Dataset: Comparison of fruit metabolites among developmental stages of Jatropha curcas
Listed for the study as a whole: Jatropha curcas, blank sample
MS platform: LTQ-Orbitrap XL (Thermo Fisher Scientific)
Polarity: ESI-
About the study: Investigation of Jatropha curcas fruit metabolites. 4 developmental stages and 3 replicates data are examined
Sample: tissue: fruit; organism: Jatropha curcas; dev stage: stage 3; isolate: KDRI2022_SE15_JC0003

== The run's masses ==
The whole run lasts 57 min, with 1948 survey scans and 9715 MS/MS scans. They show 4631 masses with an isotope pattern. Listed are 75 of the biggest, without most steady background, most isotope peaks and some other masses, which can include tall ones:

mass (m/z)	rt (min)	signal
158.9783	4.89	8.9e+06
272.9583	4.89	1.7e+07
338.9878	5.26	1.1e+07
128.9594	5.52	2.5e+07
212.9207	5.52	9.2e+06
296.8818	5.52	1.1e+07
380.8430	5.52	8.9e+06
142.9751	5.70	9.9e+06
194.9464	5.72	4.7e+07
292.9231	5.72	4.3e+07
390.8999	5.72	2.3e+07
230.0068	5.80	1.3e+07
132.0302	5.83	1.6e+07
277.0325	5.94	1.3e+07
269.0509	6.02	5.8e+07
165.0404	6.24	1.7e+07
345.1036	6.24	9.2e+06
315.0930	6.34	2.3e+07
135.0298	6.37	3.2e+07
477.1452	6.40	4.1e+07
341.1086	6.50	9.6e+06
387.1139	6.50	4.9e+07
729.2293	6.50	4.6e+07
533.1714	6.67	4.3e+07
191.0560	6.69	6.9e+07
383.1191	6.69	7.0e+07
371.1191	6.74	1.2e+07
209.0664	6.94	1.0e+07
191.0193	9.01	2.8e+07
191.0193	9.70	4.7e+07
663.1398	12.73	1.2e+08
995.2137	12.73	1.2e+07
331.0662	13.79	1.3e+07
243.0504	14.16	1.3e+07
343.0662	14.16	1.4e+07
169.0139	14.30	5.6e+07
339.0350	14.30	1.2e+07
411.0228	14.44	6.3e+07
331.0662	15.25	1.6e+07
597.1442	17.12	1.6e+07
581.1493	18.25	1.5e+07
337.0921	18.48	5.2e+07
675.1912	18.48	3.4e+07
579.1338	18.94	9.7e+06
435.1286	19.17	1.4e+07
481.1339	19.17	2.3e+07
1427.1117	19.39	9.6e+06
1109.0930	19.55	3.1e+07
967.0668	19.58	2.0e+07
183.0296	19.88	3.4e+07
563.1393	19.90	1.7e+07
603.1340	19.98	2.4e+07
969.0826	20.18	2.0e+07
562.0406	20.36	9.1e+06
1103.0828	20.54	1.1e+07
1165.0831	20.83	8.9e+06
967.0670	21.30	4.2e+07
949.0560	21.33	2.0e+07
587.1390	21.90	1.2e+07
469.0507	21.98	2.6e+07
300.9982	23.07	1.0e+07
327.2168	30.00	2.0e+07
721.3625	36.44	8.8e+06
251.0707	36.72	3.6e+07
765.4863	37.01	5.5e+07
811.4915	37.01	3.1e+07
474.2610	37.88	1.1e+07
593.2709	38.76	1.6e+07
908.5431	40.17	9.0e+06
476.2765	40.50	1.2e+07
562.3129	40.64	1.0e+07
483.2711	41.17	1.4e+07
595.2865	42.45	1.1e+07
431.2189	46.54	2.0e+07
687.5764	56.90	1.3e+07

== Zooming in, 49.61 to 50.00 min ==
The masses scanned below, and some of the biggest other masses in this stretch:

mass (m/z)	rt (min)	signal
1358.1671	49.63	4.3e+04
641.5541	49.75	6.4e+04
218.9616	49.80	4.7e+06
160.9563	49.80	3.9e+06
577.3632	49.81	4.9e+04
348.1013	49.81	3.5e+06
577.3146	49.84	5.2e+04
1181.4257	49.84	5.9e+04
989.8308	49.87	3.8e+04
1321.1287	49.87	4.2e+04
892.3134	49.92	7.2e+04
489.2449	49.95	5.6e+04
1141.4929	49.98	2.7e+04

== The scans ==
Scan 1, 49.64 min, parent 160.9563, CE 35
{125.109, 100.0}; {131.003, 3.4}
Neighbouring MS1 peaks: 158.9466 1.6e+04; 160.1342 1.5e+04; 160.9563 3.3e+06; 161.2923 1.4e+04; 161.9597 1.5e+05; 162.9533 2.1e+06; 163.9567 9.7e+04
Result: Tentative composition C6H3Cl2O-. May be an in-source fragment. Much of the strong signal is not assigned to this ion.

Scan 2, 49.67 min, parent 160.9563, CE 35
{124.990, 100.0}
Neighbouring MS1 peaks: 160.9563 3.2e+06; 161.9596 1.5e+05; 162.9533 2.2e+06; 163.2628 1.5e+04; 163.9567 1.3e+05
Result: The ion is C6H3Cl2O-. May be an in-source fragment. Much of the strong signal is not assigned to this ion.

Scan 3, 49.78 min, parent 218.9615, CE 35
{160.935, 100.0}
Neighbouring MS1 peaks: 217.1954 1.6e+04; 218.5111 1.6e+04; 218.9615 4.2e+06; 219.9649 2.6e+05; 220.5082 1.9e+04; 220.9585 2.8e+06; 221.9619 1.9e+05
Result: The ion is C8H5Cl2O3-. A better scan would help confirm this. Much of the strong signal is not assigned to this ion.

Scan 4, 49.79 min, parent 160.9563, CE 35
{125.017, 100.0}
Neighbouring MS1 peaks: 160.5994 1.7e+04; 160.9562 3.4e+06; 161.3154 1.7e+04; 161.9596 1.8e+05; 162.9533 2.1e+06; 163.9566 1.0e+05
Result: Tentative composition C6H3Cl2O-. May be an in-source fragment. Much of the strong signal is not assigned to this ion.

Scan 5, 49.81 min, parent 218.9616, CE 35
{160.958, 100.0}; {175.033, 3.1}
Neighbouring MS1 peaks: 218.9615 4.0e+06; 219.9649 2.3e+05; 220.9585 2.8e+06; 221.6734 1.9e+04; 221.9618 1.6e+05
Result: [M-H]- of C8H6Cl2O3; best candidate, uncertain: 2,4-Dichlorophenoxyacetic acid, O=C(O)COc1ccc(Cl)cc1Cl. (p = 0.65). Likely class: Benzene and substituted derivatives. A better scan would help confirm this.
Annotated peaks: m/z 160.958 C6H3Cl2O-
Structure candidates for C8H6Cl2O3 [M-H]-, most likely first: 2,4-Dichlorophenoxyacetic acid, O=C(O)COc1ccc(Cl)cc1Cl, p=65%; not listed, p=35%

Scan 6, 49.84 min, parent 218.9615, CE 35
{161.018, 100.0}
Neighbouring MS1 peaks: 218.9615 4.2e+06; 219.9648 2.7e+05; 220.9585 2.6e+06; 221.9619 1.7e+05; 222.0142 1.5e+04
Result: Tentative composition C8H5Cl2O3-. A better scan would help confirm this. Much of the strong signal is not assigned to this ion.

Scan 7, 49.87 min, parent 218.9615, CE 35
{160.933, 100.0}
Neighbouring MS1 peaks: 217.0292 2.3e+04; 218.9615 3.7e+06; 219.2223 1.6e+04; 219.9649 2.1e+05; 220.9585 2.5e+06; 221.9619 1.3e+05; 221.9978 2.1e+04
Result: Tentative composition C8H5Cl2O3-. Much of the strong signal is not assigned to this ion.

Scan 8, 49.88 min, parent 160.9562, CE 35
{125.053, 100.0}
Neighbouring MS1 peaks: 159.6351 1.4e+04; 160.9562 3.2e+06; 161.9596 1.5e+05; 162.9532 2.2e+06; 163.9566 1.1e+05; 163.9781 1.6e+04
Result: The ion is C6H3Cl2O-. May be an in-source fragment. Much of the strong signal is not assigned to this ion.

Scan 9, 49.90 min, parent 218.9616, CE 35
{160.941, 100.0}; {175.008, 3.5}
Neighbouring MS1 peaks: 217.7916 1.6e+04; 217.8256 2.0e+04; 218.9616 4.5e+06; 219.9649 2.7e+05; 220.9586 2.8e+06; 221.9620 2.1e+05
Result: The ion is C8H5Cl2O3-. A better scan would help confirm this. Much of the strong signal is not assigned to this ion.

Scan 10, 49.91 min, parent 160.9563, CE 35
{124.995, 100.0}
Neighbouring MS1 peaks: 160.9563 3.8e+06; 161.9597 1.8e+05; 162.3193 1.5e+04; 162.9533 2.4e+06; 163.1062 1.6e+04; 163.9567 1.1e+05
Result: The ion is C6H3Cl2O-. May be an in-source fragment. Much of the strong signal is not assigned to this ion.

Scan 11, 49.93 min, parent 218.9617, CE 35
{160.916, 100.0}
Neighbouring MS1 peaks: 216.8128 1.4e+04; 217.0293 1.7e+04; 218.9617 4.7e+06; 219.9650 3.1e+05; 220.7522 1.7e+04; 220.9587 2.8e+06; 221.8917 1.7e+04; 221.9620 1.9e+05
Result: The ion is C8H5Cl2O3-. A better scan would help confirm this. Much of the strong signal is not assigned to this ion.

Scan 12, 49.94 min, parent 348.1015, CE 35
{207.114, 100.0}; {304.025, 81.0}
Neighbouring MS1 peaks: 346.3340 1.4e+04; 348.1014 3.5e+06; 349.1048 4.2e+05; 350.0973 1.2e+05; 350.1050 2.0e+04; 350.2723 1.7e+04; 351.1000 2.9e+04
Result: [M-H]- of C16H19N3O4S; a weak lead is Ampicillin, CC1(C)SC2C(NC(=O)C(N)c3ccccc3)C(=O)N2C1C(=O)O or something close to it. A better scan would help confirm this. (p = 0.56).
Annotated peaks: m/z 207.114 C11H15N2O2-

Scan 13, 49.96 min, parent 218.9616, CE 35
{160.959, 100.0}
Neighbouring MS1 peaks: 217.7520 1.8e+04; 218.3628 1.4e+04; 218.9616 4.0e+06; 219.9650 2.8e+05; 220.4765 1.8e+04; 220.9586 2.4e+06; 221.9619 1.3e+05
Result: The ion is C8H5Cl2O3-. A better scan would help confirm this. Much of the strong signal is not assigned to this ion.

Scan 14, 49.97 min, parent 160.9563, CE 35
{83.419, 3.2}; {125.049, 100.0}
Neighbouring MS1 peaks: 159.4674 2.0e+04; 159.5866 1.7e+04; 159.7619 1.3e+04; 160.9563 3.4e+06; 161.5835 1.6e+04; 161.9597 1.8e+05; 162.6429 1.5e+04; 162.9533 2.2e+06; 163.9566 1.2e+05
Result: The ion is C6H3Cl2O-. May be an in-source fragment. Much of the strong signal is not assigned to this ion.

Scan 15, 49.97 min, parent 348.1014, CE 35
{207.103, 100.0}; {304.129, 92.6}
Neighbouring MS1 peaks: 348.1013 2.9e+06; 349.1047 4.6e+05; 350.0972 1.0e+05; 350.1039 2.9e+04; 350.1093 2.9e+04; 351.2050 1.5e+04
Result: [M-H]- of C16H19N3O4S; a weak lead is Ampicillin, CC1(C)SC2C(NC(=O)C(N)c3ccccc3)C(=O)N2C1C(=O)O or something close to it. A better scan would help confirm this. (p = 0.56).
Annotated peaks: m/z 207.103 C12H15O3-; m/z 304.129 C15H18N3O4-

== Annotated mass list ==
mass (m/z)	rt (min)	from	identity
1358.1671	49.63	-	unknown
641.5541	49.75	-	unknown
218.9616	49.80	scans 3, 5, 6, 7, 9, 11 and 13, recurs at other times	tentatively 2,4-Dichlorophenoxyacetic acid, C8H6Cl2O3 [M-H]- (perhaps background, or a peak's tail)
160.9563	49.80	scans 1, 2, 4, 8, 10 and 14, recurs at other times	tentatively C6H3Cl2O- (the spectrum may be mixed) (perhaps background, or a peak's tail)
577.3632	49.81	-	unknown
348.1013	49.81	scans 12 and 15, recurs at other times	tentatively Ampicillin or an isomer, C16H19N3O4S [M-H]- (perhaps background, or a peak's tail)
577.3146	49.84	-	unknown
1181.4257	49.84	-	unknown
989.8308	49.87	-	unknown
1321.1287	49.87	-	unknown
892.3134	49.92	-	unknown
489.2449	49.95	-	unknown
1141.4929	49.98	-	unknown